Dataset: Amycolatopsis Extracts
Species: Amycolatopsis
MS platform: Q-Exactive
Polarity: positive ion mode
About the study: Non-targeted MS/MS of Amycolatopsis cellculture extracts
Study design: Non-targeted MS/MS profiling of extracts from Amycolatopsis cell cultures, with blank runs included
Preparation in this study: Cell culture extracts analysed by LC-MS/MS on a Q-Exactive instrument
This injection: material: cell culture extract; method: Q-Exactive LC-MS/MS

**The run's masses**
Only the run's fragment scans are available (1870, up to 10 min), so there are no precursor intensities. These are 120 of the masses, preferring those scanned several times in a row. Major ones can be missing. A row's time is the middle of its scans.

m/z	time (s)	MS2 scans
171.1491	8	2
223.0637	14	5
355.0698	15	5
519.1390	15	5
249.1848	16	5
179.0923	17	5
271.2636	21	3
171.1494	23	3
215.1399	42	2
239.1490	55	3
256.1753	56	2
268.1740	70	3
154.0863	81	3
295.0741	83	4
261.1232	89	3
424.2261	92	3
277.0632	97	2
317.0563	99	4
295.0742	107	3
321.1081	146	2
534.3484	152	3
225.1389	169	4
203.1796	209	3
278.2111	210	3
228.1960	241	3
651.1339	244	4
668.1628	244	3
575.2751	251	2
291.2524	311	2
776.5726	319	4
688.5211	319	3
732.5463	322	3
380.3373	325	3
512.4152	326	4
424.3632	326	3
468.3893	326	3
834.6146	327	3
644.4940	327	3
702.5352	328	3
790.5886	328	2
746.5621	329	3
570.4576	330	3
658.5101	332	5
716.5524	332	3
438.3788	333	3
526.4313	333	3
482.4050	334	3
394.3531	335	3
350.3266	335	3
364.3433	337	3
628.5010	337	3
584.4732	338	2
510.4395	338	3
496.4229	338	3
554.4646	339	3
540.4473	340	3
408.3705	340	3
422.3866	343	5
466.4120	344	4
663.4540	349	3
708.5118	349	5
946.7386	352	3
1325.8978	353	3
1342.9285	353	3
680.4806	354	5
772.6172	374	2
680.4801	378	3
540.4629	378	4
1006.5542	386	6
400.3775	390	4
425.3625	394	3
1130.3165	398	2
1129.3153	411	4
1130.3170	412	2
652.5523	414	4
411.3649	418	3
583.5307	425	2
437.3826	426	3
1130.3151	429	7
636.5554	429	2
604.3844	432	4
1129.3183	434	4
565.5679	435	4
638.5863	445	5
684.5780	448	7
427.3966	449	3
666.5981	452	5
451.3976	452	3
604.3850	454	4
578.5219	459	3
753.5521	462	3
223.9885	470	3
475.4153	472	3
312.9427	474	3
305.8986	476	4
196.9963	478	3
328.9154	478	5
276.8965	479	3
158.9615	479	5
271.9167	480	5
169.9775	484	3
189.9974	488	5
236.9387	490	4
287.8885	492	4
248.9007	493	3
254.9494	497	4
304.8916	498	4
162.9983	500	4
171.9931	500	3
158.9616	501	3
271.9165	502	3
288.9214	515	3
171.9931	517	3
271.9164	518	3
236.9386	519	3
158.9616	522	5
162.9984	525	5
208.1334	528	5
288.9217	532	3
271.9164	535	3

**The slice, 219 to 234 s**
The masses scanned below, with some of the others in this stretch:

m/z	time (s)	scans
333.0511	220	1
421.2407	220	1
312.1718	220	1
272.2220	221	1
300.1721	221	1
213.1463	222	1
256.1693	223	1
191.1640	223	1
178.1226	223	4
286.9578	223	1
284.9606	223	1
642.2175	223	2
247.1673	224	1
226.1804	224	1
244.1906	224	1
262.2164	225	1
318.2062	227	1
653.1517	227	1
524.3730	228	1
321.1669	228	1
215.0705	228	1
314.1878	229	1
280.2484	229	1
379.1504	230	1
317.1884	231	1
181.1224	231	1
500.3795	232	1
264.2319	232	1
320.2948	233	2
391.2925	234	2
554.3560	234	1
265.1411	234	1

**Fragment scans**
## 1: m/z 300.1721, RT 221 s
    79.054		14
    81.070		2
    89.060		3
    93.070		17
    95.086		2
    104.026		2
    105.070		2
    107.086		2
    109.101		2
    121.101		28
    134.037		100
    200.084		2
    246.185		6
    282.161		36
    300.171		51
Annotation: Tentative composition C20H23NNa+. This ion alone may not settle the call.

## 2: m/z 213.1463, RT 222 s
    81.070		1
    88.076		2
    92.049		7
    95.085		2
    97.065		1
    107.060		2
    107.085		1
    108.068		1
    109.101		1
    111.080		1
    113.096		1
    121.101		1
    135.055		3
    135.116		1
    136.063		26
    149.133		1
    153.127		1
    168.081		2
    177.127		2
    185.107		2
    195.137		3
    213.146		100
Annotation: The ion is C10H22NaO3+. This ion alone may not settle the call.

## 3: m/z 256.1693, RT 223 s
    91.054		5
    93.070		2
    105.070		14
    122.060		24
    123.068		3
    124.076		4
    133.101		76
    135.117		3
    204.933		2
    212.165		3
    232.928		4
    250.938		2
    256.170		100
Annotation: The ion is C17H22NO+.
Annotated peaks: 91.054 C7H7+; 105.070 C8H9+; 122.060 C7H8NO+; 124.076 C7H10NO+; 133.101 C10H13+; 135.117 C10H15+; 256.170 precursor

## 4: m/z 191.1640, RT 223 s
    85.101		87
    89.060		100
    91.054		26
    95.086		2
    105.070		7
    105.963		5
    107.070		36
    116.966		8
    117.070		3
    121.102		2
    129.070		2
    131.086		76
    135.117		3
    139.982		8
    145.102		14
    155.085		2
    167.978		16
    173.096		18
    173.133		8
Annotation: Likely formula C10H22O3 ([M+H]+, ion C10H23O3+).
Annotated peaks: 85.101 C6H13+; 89.060 C4H9O2+; 107.070 C4H11O3+ (C6H12 lost)
Chance of each structure for C10H22O3 [M+H]+: 2-[2-(4-methylpentoxy)ethoxy]ethanol, CC(C)CCCOCCOCCO: 0.07; 2-[2-(Hexyloxy)ethoxy]ethanol, CCCCCCOCCOCCO: 0.06; none of these: 0.87

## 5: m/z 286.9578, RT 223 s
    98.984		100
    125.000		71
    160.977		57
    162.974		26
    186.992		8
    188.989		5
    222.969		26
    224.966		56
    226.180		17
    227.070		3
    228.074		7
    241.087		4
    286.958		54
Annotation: [M+H]+ of C6H12Cl3O4P; best candidate, uncertain: Tris(2-chloroethyl) phosphate, O=P(OCCCl)(OCCCl)OCCCl. The selected precursor is its M+2 isotope peak.

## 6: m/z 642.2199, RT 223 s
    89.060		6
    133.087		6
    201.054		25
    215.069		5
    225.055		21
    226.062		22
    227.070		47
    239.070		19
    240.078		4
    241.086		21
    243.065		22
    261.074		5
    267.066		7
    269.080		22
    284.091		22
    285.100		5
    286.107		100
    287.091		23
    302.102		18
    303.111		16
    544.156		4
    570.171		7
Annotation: Low-mass fragments fit 133.087 C6H13O3+, 89.060 C4H9O2+. Ranked ion formulas (unconfirmed): C32H36NO13+, score 0.17.

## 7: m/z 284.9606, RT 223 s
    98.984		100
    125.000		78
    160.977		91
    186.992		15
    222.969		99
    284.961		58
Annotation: Tris(2-chloroethyl) phosphate, C6H12Cl3O4P, [M+H]+, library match (level 2). SMILES O=P(OCCCl)(OCCCl)OCCCl

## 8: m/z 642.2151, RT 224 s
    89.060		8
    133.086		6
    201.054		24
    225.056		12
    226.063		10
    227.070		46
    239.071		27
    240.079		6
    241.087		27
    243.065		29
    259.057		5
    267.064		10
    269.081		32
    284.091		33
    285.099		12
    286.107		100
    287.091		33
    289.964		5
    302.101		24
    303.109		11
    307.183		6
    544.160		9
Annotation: Low-mass fragments fit 133.086 C6H13O3+, 89.060 C4H9O2+. Ranked ion formulas (unconfirmed): C25H41NO16P+, score 0.23.

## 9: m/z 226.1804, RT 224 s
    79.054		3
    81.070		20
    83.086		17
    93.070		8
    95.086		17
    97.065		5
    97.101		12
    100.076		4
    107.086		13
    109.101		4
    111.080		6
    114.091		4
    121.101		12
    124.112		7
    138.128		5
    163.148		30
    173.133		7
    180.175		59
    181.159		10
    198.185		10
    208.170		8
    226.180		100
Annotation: Level 3: related to the [M+H-H2O]+ ion of Brassylic acid, O=C(O)CCCCCCCCCCCC(=O)O, with +HN -O (-0.9840 Da). Ion formula C13H24NO2+. Probably O replaced by NH (such as acid to amide); the site is not known. The link is tentative.
Annotated peaks: 79.054 C6H7+; 81.070 C6H9+; 83.086 C6H11+; 93.070 C7H9+; 95.086 C7H11+; 97.065 C6H9O+; 97.101 C7H13+; 100.076 C5H10NO+; 107.086 C8H11+; 109.101 C8H13+; 111.080 C7H11O+; 114.091 C6H12NO+; 121.101 C9H13+; 124.112 C8H14N+; 138.128 C9H16N+ (C4H8O2 lost); 163.148 C12H19+ (CH5NO2 lost); 173.133 C13H17+ (2 H2O + NH3 lost); 180.175 C12H22N+ (CH2O2 lost); 181.159 C12H21O+ (CH3NO lost); 208.170 C13H22NO+ (H2O lost); 226.180 precursor

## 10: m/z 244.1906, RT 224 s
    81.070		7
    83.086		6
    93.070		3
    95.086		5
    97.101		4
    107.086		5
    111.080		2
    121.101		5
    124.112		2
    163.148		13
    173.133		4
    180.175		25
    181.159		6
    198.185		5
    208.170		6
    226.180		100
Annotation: Likely formula C13H25NO3 ([M+H]+, ion C13H26NO3+).
Annotated peaks: 81.070 C6H9+; 83.086 C6H11+; 95.086 C7H11+; 97.101 C7H13+; 107.086 C8H11+; 121.101 C9H13+; 163.148 C12H19+; 173.133 C13H17+; 180.175 C12H22N+ (CH2O2 + H2O lost); 181.159 C12H21O+ (CH5NO2 lost); 198.185 C12H24NO+ (CH2O2 lost); 208.170 C13H22NO+ (2 H2O lost); 226.180 C13H24NO2+ (H2O lost)
Chance of each structure for C13H25NO3 [M+H]+: 13-amino-13-oxotridecanoic acid, NC(=O)CCCCCCCCCCCC(=O)O (in silico): 0.21; none of these: 0.79

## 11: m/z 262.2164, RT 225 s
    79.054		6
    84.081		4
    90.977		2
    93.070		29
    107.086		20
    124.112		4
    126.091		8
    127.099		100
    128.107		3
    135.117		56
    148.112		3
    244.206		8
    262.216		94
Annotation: The ion is C17H28NO+.
Annotated peaks: 79.054 C6H7+; 93.070 C7H9+; 107.086 C8H11+; 124.112 C8H14N+; 126.091 C7H12NO+; 135.117 C10H15+; 244.206 C17H26N+ (H2O lost); 262.216 precursor

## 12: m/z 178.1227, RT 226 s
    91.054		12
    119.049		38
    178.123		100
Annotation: The ion is C11H16NO+.
Annotated peaks: 91.054 C7H7+ (C4H9NO lost); 119.049 C8H7O+ (C3H9N lost); 178.123 precursor
Chance of each structure for C11H16NO [M]+: trimethyl(phenacyl)azanium, C[N+](C)(C)CC(=O)c1ccccc1: 0.28; (2-formylphenyl)methyl-trimethylazanium, C[N+](C)(C)Cc1ccccc1C=O: 0.18; [(E)-2-(4-hydroxyphenyl)ethenyl]-trimethylazanium, C[N+](C)(C)C=Cc1ccc(O)cc1: 0.13; trimethyl-(4-methylbenzoyl)azanium, Cc1ccc(C(=O)[N+](C)(C)C)cc1: 0.05; none of these: 0.36

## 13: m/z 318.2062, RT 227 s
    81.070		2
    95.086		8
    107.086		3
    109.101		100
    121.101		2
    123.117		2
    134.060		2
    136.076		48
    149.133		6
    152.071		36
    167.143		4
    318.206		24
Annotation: The ion is C19H28NO3+.
Annotated peaks: 95.086 C7H11+; 109.101 C8H13+; 136.076 C8H10NO+; 149.133 C11H17+; 152.071 C8H10NO2+; 318.206 precursor

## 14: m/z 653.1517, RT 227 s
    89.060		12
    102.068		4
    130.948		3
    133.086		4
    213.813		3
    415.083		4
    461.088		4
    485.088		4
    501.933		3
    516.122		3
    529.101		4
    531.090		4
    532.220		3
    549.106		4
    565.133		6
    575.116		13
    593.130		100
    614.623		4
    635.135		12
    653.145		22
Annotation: Losses from the precursor: C2H4O2 to 593.130. Low-mass fragments fit 89.060 C4H9O2+. Ranked ion formulas (unconfirmed): C30H30NaO15+, score 0.14.

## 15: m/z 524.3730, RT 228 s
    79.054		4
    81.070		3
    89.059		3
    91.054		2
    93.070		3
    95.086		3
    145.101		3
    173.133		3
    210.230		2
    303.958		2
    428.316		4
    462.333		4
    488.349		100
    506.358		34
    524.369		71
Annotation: Ranked ion formulas (unconfirmed): C26H55NO7P+, score 0.70. The first would be C26H54NO7P as [M+H]+. Assuming C26H55NO7P+: fragments: 506.358 C26H53NO6P+, 488.349 C26H51NO5P+, 79.054 C6H7+.

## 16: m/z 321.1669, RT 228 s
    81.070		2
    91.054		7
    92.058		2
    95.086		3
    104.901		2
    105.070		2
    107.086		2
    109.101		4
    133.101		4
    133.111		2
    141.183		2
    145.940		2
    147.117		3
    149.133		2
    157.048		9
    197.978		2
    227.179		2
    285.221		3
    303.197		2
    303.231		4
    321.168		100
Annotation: Tentative composition C16H26NaO5+. This spectrum alone may not be enough to confirm it.
Annotated peaks: 81.070 C6H9+; 91.054 C7H7+; 95.086 C7H11+; 105.070 C8H9+; 107.086 C8H11+; 109.101 C8H13+; 133.101 C10H13+; 147.117 C11H15+; 149.133 C11H17+; 157.048 C5H10NaO4+; 321.168 precursor

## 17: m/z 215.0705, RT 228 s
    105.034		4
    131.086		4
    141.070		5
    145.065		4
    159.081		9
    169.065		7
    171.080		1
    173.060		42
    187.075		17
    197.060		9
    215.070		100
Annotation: The ion is C13H11O3+.
Annotated peaks: 105.034 C7H5O+; 131.086 C10H11+ (C3O3 lost); 141.070 C11H9+ (C2H2O3 lost); 145.065 C10H9O+ (C3H2O2 lost); 159.081 C11H11O+ (C2O2 lost); 169.065 C12H9O+ (CH2O2 lost); 173.060 C11H9O2+ (C2H2O lost); 187.075 C12H11O2+ (CO lost); 197.060 C13H9O2+ (H2O lost); 215.070 precursor

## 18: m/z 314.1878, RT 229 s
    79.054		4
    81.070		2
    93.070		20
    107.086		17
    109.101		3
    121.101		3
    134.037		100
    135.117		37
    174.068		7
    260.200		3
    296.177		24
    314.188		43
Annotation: Losses from the precursor: H2O to 296.177. Low-mass fragments fit 135.117 C10H15+, 107.086 C8H11+, 93.070 C7H9+. Ranked ion formulas (unconfirmed): C18H24N3O2+, score 0.23; C16H29NO3P+, score 0.15.

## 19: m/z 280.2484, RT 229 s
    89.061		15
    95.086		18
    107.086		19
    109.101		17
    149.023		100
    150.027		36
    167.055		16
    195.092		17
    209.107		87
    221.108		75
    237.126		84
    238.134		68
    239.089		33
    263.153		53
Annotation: Tentative composition C14H34NO4+. This scan alone may not settle the call.

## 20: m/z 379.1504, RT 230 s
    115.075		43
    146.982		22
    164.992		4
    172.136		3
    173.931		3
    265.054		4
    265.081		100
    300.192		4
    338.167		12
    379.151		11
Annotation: Likely formula C14H29O8P ([M+Na]+, ion C14H29NaO8P+).
Annotated peaks: 115.075 C6H11O2+; 146.982 C2H5NaO4P+; 164.992 C2H7NaO5P+; 265.081 C8H19NaO6P+; 379.151 precursor

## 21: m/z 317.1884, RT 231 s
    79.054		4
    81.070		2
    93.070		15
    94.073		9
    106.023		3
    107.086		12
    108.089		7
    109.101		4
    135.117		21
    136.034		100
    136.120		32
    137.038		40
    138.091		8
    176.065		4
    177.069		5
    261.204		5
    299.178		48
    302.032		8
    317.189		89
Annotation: Losses from the precursor: H2O to 299.178. Low-mass fragments fit 135.117 C10H15+, 107.086 C8H11+, 93.070 C7H9+. Ranked ion formulas (unconfirmed): C15H29N2O3S+, score 0.11.

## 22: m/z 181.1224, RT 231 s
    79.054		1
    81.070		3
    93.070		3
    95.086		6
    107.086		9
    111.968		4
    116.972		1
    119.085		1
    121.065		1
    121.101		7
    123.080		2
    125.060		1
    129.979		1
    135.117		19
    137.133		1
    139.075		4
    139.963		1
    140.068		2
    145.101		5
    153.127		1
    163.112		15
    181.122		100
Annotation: C11H16O2, seen as [M+H]+. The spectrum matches Dihydroactinidiolide, CC1(C)CCCC2(C)OC(=O)C=C12 (MSI level 2).
Annotated peaks: 79.054 C6H7+; 81.070 C6H9+; 93.070 C7H9+ (C4H8O2 lost); 95.086 C7H11+ (C4H6O2 lost); 107.086 C8H11+ (C3H6O2 lost); 119.085 C9H11+ (C2H6O2 lost); 121.065 C8H9O+ (C3H8O lost); 121.101 C9H13+ (C2H4O2 lost); 123.080 C8H11O+ (C3H6O lost); 125.060 C7H9O2+ (C4H8 lost); 135.117 C10H15+ (CH2O2 lost); 137.133 C10H17+ (CO2 lost); 139.075 C8H11O2+ (C3H6 lost); 145.101 C11H13+ (2 H2O lost); 153.127 C10H17O+ (CO lost); 163.112 C11H15O+ (H2O lost); 181.122 precursor

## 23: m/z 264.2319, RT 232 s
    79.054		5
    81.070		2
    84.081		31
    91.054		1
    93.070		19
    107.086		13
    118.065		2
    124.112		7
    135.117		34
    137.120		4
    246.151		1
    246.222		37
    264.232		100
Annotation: Likely formula C17H29NO ([M+H]+, ion C17H30NO+). Class: Piperidines.
Annotated peaks: 79.054 C6H7+; 81.070 C6H9+; 84.081 C5H10N+; 93.070 C7H9+; 107.086 C8H11+; 118.065 C8H8N+; 124.112 C8H14N+; 135.117 C10H15+; 246.222 C17H28N+ (H2O lost); 264.232 precursor
Chance of each structure for C17H29NO [M+H]+: 1-(1-adamantyl)-2-piperidin-1-ylethanol, OC(CN1CCCCC1)C12CC3CC(CC(C3)C1)C2: 0.12; 1-(1-adamantyl)-2-piperidin-2-ylethanol, OC(CC1CCCCN1)C12CC3CC(CC(C3)C1)C2: 0.08; 1-(1-adamantyl)-2-pyrrolidin-1-ylpropan-1-ol, CC(C(O)C12CC3CC(CC(C3)C1)C2)N1CCCC1: 0.05; CN1CCCC1CC(O)C12CC3CC(CC(C3)C1)C2 (in silico): 0.04; none of these: 0.71

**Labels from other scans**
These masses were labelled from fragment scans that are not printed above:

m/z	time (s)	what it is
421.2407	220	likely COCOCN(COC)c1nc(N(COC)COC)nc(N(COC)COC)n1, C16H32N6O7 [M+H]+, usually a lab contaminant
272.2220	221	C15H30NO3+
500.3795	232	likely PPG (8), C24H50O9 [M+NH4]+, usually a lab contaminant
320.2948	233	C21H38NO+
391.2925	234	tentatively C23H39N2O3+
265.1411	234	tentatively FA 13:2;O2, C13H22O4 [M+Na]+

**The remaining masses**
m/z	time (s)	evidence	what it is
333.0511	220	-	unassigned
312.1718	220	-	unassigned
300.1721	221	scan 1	tentatively C20H23NNa+
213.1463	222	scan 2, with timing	probably [M+Na]+ of the molecule that gives 191.1640 (C10H22O3)
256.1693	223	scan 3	C17H22NO+
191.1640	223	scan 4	probably C10H22O3 [M+H]+
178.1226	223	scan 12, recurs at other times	C11H16NO+ (perhaps background, or a peak's tail)
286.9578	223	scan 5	perhaps an isotope peak of C6H13Cl3O4P+
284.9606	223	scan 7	putatively Tris(2-chloroethyl) phosphate, C6H12Cl3O4P [M+H]+, usually a lab contaminant
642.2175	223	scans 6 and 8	unassigned
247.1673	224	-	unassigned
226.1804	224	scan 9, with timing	probably [M+H-H2O]+ of the molecule that gives 244.1906 (C13H25NO3)
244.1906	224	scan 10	probably C13H25NO3 [M+H]+
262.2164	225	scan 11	C17H28NO+
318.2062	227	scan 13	C19H28NO3+
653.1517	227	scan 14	unassigned
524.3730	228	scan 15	unassigned
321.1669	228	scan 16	tentatively C16H26NaO5+
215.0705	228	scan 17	C13H11O3+
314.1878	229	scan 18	unassigned
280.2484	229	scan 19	tentatively C14H34NO4+
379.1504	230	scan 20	probably C14H29O8P [M+Na]+
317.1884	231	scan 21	unassigned
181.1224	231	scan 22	putatively Dihydroactinidiolide, C11H16O2 [M+H]+
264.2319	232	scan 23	probably C17H29NO [M+H]+
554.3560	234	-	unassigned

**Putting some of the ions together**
- At 223 s, 2 masses probably come from one molecule, C10H22O3: 191.1640 [M+H]+ and 213.1463 [M+Na]+.
- At 224 s, 2 masses probably come from one molecule, C13H25NO3: 244.1906 [M+H]+ and 226.1804 [M+H-H2O]+.